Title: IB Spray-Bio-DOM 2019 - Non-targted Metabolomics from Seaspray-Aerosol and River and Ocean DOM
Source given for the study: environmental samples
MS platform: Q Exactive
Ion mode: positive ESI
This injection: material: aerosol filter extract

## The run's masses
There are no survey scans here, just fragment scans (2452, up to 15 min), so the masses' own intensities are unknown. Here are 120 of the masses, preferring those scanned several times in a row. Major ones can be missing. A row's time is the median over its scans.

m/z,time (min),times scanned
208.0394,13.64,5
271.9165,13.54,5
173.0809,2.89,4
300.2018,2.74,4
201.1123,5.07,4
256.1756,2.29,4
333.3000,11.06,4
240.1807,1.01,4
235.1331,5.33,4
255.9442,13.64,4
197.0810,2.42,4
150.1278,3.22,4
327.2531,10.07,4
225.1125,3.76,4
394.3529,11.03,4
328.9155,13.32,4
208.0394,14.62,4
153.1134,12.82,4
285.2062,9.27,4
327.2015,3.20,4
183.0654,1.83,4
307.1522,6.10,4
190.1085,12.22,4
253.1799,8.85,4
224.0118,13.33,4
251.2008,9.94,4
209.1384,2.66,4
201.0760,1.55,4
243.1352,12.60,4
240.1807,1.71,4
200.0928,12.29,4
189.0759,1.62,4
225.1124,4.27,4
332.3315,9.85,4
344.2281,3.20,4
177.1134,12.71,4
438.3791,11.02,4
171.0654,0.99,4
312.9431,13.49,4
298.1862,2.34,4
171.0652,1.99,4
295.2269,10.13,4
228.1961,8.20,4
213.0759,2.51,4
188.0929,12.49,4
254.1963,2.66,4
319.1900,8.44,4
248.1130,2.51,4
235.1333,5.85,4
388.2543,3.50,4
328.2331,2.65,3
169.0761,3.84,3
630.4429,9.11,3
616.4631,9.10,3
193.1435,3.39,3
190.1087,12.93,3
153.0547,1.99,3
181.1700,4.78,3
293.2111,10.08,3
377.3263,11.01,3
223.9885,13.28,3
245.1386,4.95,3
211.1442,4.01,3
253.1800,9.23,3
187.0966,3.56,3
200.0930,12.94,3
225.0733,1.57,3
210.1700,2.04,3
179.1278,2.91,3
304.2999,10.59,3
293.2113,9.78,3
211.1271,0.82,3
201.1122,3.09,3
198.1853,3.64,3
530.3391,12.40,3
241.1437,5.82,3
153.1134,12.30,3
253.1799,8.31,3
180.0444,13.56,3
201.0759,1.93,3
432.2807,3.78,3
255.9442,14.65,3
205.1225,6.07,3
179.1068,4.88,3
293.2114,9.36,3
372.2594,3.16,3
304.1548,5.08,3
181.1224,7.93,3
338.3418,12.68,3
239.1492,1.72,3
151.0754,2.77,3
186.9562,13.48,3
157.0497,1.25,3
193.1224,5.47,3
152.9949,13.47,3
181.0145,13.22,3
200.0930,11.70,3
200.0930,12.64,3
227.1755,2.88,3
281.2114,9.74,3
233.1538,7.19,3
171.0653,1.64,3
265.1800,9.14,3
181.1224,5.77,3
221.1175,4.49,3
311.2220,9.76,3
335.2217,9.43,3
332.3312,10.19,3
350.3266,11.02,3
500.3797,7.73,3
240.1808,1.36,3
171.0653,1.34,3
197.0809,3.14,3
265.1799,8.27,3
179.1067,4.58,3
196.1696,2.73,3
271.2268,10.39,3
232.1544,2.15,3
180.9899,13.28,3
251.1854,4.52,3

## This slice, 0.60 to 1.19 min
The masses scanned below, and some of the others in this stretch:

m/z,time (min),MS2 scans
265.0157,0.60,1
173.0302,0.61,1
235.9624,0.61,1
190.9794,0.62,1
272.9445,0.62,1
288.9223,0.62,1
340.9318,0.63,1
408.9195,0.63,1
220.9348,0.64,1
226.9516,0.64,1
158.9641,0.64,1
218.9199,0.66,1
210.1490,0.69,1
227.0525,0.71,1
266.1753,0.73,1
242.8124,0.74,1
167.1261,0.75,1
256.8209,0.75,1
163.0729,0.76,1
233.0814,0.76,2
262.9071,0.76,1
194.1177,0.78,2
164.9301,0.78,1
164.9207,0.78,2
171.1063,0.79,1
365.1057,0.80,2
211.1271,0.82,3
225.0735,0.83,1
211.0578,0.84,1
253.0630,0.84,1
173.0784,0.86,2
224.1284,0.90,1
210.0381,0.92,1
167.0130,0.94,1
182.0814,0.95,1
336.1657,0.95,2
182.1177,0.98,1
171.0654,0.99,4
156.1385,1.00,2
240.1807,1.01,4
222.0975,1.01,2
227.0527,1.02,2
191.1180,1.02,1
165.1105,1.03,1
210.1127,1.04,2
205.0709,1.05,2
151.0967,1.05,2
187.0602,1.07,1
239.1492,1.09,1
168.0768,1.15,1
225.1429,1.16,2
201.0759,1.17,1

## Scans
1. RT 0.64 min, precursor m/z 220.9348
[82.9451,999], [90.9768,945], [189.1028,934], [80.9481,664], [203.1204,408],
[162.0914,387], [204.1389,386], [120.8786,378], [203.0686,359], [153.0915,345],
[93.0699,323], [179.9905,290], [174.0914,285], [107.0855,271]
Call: No annotation.

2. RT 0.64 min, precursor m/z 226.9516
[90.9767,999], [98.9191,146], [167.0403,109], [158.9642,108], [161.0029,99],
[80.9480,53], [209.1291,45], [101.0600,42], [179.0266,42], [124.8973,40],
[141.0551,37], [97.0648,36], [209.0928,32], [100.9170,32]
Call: Reads as salt cluster ion. This scan alone may not settle the call.

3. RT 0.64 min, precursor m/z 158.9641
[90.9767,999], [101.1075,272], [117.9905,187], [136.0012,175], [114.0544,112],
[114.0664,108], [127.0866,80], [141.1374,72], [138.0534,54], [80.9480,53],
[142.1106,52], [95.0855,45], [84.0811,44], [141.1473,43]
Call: Reads as salt cluster ion. This scan alone may not settle the call.

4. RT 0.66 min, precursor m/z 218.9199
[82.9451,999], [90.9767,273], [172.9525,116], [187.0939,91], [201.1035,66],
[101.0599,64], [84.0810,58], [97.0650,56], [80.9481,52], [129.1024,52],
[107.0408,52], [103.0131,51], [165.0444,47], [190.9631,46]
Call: Reads as inorganic or metal-containing ion. This scan alone may not settle the call.

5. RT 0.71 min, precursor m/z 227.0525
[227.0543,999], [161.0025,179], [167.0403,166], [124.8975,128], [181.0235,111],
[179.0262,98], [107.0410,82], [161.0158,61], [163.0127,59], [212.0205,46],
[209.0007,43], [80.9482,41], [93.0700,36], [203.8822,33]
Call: Ion formula probably C8H12NaO6+. This ion alone may not settle the call.

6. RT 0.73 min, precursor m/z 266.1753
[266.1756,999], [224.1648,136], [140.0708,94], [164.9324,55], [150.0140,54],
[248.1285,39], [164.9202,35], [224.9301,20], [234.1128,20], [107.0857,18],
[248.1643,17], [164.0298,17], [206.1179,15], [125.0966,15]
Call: C15H24NO3+; most likely C15H23NO3 as [M+H]+. No structure assigned.
Assigned peaks: 107.0857: C8H11+ (C7H13NO3 lost); 125.0966: C8H13O+ (C7H11NO2 lost); 140.0708: C7H10NO2+ (C8H14O lost); 206.1179: C12H16NO2+ (C3H8O lost); 224.1648: C13H22NO2+ (C2H2O lost); 248.1643: C15H22NO2+ (H2O lost); 266.1756: C15H24NO3+ (precursor)

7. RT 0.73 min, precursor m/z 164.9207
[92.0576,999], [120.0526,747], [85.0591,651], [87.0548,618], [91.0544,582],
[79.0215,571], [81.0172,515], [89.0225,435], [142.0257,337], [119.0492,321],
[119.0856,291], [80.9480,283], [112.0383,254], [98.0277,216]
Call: No annotation.

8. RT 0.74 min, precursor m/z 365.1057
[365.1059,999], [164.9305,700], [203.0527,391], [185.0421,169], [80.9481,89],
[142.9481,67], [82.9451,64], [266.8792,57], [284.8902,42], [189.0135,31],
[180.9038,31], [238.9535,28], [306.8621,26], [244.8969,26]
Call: Ion formula probably C12H22NaO11+.

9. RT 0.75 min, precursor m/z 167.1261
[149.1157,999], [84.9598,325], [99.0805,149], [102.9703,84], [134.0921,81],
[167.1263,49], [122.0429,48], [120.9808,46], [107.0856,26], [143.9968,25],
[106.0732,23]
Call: Ion formula C10H16NO+; adduct and structure open. The selected precursor is its M+1 isotope peak.

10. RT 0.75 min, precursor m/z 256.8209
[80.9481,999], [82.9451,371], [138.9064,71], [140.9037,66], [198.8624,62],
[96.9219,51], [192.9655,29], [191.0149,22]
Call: Reads as inorganic or metal-containing ion.

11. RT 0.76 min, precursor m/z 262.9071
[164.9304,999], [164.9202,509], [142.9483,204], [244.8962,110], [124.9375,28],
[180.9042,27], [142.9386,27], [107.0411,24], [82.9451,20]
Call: Reads as inorganic or metal-containing ion.

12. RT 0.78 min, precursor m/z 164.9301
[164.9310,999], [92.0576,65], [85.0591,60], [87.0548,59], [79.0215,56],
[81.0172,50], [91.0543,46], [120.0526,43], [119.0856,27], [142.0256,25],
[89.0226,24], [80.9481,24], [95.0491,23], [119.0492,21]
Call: No confident match or formula.

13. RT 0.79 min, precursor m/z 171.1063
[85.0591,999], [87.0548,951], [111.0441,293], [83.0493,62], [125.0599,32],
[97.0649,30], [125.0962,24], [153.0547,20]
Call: No annotation.

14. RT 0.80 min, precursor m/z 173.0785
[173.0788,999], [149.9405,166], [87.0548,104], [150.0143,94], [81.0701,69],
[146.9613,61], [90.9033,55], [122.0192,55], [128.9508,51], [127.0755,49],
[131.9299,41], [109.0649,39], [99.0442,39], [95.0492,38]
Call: Ion formula probably C6H14NaO4+. This scan alone may not settle the call.

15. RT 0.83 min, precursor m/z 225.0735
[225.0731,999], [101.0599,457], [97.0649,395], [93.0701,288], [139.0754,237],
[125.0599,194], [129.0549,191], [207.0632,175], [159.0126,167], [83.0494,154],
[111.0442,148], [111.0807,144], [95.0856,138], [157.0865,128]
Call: Ion formula probably C9H14NaO5+. The call may need more than this one scan.
Assigned peaks: 83.0494: C5H7O+ (C4H7NaO4 lost); 93.0701: C7H9+ (C2H5NaO5 lost); 95.0856: C7H11+ (C2H3NaO5 lost); 97.0649: C6H9O+ (C3H5NaO4 lost); 101.0599: C5H9O2+ (C4H5NaO3 lost); 111.0442: C6H7O2+ (C3H7NaO3 lost); 111.0807: C7H11O+ (C2H3NaO4 lost); 125.0599: C7H9O2+ (C2H5NaO3 lost); 129.0549: C6H9O3+ (C3H5NaO2 lost); 139.0754: C8H11O2+ (CH3NaO3 lost); 157.0865: C8H13O3+ (CHNaO2 lost); 207.0632: C9H12NaO4+ (H2O lost); 225.0731: C9H14NaO5+ (precursor)

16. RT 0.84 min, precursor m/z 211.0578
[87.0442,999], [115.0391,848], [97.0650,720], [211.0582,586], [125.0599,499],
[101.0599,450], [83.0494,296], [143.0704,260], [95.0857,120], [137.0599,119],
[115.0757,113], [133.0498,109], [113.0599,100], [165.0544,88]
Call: Tentative formulas, best first: C8H12NaO5+ 0.42. Fragments with one fitting formula: 143.0704 C7H11O3+, 133.0498 C5H9O4+, 125.0599 C7H9O2+, 115.0757 C6H11O2+, 115.0391 C5H7O3+, 113.0599 C6H9O2+, 101.0599 C5H9O2+, 97.0650 C6H9O+, 87.0442 C4H7O2+, 83.0494 C5H7O+.

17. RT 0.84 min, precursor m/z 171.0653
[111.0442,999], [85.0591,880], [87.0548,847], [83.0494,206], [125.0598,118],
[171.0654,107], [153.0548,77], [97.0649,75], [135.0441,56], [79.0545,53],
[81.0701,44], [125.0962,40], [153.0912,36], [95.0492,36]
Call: Ion formula C8H11O4+; adduct and structure open. This ion alone may not settle the call. Some main peaks are unassigned, so the spectrum may be mixed.

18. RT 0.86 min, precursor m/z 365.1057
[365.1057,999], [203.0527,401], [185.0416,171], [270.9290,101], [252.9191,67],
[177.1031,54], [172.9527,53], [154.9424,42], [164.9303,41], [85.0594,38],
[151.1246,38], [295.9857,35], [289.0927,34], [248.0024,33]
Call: C12H22NaO11+; most likely C12H22O11 as [M+Na]+. No structure assigned.
Assigned peaks: 185.0416: C6H10NaO5+ (C6H12O6 lost); 203.0527: C6H12NaO6+ (C6H10O5 lost); 289.0927: C12H17O8+; 365.1057: C12H22NaO11+ (precursor)

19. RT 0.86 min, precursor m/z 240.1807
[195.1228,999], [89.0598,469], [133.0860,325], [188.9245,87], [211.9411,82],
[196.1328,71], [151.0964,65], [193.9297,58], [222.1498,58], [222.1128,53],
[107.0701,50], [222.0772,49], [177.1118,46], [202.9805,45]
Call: [M+NH4]+ of C10H22O5; best candidate, uncertain: 3,6,9,12-Tetraoxatetradecan-1-ol, CCOCCOCCOCCOCCO. Likely class: Organooxygen compounds.
Assigned peaks: 89.0598: C4H9O2+; 107.0701: C4H11O3+ (C6H15NO2 lost); 151.0964: C6H15O4+ (C4H11NO lost); 177.1118: C8H17O4+; 195.1228: C8H19O5+ (C2H7N lost)
Structure candidates for C10H22O5 [M+NH4]+, most likely first: 3,6,9,12-Tetraoxatetradecan-1-ol, CCOCCOCCOCCOCCO: 0.70; none of these: 0.30

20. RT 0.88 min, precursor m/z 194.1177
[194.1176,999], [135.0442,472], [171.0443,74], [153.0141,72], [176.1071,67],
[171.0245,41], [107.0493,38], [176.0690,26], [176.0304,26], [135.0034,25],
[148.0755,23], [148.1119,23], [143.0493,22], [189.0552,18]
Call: C11H16NO2+; most likely C11H15NO2 as [M+H]+. No structure assigned. This scan alone may not settle the call.
Assigned peaks: 107.0493: C7H7O+ (C4H9NO lost); 135.0442: C8H7O2+ (C3H9N lost); 148.0755: C9H10NO+ (C2H6O lost); 148.1119: C10H14N+ (CH2O2 lost); 176.1071: C11H14NO+ (H2O lost); 194.1176: C11H16NO2+ (precursor)

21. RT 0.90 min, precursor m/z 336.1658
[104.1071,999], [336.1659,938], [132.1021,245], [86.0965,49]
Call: C14H26NO8+; most likely C14H25NO8 as [M+H]+. No structure assigned. This scan alone may not settle the call.
Assigned peaks: 86.0965: C5H12N+; 104.1071: C5H14NO+; 132.1021: C6H14NO2+; 336.1659: C14H26NO8+ (precursor)
Structure candidates for C14H25NO8 [M+H]+, most likely first: CC1(C(=O)O)OC2C(OCCCCCN)OC(CO)C(O)C2O1: 0.27; none of these: 0.73

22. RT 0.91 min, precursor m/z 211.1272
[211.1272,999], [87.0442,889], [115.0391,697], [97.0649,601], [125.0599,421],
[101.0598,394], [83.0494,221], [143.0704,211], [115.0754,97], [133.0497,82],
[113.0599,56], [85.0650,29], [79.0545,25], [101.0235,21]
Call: No confident match or formula.

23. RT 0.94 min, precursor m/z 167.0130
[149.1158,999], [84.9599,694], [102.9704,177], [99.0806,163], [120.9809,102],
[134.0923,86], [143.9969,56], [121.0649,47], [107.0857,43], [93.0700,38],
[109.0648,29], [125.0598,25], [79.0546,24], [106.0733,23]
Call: Probably not a sample metabolite as such: calcium adduct ion, CaC5H7N2O2+. This scan alone may not settle the call.

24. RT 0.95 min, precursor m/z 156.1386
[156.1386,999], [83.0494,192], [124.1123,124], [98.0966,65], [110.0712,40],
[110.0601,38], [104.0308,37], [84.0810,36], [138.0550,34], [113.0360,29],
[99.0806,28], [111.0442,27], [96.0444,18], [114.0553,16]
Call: C9H18NO+; most likely C9H17NO as [M+H]+. No structure assigned.
Assigned peaks: 83.0494: C5H7O+ (C4H11N lost); 84.0810: C5H10N+ (C4H8O lost); 98.0966: C6H12N+ (C3H6O lost); 99.0806: C6H11O+ (C3H7N lost); 124.1123: C8H14N+ (CH4O lost); 156.1386: C9H18NO+ (precursor)

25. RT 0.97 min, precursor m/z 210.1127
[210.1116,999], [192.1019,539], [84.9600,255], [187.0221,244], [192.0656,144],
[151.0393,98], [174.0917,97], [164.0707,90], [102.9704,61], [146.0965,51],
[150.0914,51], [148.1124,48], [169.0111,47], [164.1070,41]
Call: Ion formula probably C11H16NO3+.
Assigned peaks: 146.0965: C10H12N+ (CH2O2 + H2O lost); 148.1124: C10H14N+ (CH2O3 lost); 150.0914: C9H12NO+ (C2H4O2 lost); 151.0393: C8H7O3+ (C3H9N lost); 164.0707: C9H10NO2+ (C2H6O lost); 164.1070: C10H14NO+ (CH2O2 lost); 174.0917: C11H12NO+ (2 H2O lost); 192.1019: C11H14NO2+ (H2O lost); 210.1116: C11H16NO3+ (precursor)

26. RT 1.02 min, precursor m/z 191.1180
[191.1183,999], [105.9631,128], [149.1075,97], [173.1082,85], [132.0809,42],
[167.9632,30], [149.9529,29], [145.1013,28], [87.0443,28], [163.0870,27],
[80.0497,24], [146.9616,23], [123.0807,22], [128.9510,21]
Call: Ion formula C11H15N2O+; adduct and structure open.
Assigned peaks: 80.0497: C5H6N+ (C6H9NO lost); 132.0809: C9H10N+ (C2H5NO lost); 149.1075: C9H13N2+ (C2H2O lost); 163.0870: C9H11N2O+ (C2H4 lost); 173.1082: C11H13N2+ (H2O lost); 191.1183: C11H15N2O+ (precursor)

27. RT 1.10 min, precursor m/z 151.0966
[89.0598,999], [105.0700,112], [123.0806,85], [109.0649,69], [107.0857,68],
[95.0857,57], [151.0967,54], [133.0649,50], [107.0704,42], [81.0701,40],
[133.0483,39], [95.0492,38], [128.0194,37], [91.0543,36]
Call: [M+H]+ of C6H14O4, probably Triethylene glycol, OCCOCCOCCO.
Assigned peaks: 89.0598: C4H9O2+ (C2H6O2 lost); 107.0704: C4H11O3+ (C2H4O lost); 151.0967: C6H15O4+ (precursor)
Structure candidates for C6H14O4 [M+H]+, most likely first: Triethylene glycol, OCCOCCOCCO: 0.78; none of these: 0.22

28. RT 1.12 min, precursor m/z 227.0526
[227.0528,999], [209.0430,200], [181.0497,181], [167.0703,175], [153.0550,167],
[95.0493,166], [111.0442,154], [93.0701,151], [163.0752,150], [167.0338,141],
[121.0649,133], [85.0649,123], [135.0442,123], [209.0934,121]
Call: Ion formula probably C8H12NaO6+.
Assigned peaks: 85.0649: C5H9O+ (C3H3NaO5 lost); 95.0493: C6H7O+ (C2H5NaO5 lost); 111.0442: C6H7O2+ (C2H5NaO4 lost); 135.0442: C8H7O2+; 153.0550: C8H9O3+; 167.0338: C8H7O4+; 209.0430: C8H10NaO5+ (H2O lost); 227.0528: C8H12NaO6+ (precursor)

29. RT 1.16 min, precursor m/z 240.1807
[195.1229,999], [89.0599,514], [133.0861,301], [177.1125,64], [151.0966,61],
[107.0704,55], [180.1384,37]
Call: [M+NH4]+ of C10H22O5, probably 3,6,9,12-Tetraoxatetradecan-1-ol, CCOCCOCCOCCOCCO. Likely class: Organooxygen compounds.
Assigned peaks: 89.0599: C4H9O2+; 107.0704: C4H11O3+ (C6H15NO2 lost); 151.0966: C6H15O4+ (C4H11NO lost); 177.1125: C8H17O4+; 195.1229: C8H19O5+ (C2H7N lost)
Structure candidates for C10H22O5 [M+NH4]+, most likely first: 3,6,9,12-Tetraoxatetradecan-1-ol, CCOCCOCCOCCOCCO: 0.73; none of these: 0.27

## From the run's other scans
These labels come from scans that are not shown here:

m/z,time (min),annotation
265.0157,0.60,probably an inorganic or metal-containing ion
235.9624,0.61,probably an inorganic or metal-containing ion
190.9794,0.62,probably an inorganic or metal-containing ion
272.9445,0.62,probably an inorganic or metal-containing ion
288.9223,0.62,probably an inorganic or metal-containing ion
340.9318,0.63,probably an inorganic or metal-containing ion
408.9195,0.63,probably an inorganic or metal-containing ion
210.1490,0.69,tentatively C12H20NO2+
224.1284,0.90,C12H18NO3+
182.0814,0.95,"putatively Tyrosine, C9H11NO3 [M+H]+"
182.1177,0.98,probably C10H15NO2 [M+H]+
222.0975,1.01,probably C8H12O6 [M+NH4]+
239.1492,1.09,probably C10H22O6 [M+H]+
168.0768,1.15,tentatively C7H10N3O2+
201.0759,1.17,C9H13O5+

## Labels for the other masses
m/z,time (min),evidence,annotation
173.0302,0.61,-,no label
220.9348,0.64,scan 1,no label
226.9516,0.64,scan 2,probably a salt cluster ion
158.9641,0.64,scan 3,probably a salt cluster ion
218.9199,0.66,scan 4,probably an inorganic or metal-containing ion
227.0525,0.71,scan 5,tentatively C8H12NaO6+
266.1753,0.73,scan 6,probably C15H23NO3 [M+H]+
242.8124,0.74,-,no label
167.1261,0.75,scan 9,perhaps an isotope peak of C10H16NO+
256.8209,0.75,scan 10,probably an inorganic or metal-containing ion
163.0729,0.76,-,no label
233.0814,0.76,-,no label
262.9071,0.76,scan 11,probably an inorganic or metal-containing ion
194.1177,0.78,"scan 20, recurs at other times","probably C11H15NO2 [M+H]+ (perhaps background, or a peak's tail)"
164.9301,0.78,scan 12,no label
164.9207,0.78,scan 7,no label
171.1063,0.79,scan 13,no label
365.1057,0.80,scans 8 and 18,probably C12H22O11 [M+Na]+
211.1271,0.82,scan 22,no label
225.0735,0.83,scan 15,tentatively C9H14NaO5+
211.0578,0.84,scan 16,no label
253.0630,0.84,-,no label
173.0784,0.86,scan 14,tentatively C6H14NaO4+
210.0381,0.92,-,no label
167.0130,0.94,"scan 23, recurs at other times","probably a calcium adduct ion (perhaps background, or a peak's tail)"
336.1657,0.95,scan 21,probably C14H25NO8 [M+H]+
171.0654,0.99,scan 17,probably C8H11O4+ (the spectrum may be mixed)
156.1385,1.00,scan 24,probably C9H17NO [M+H]+
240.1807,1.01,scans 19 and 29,"likely 3,6,9,12-Tetraoxatetradecan-1-ol, C10H22O5 [M+NH4]+, usually a lab contaminant"
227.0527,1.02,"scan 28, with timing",probably [M+Na]+ of the molecule that gives 222.0975 (C8H12O6)
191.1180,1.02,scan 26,C11H15N2O+
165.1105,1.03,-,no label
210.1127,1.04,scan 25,tentatively C11H16NO3+
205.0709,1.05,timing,probably [M+H]+ of the molecule that gives 222.0975 (C8H12O6)
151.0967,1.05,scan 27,"likely Triethylene glycol, C6H14O4 [M+H]+, usually a lab contaminant"
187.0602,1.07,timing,probably [M+H-H2O]+ of the molecule that gives 222.0975 (C8H12O6)
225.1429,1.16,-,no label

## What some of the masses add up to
- At 1.01 min, 4 masses probably come from one molecule, C8H12O6: 222.0975 [M+NH4]+, 205.0709 [M+H]+, 227.0527 [M+Na]+ and 187.0602 [M+H-H2O]+.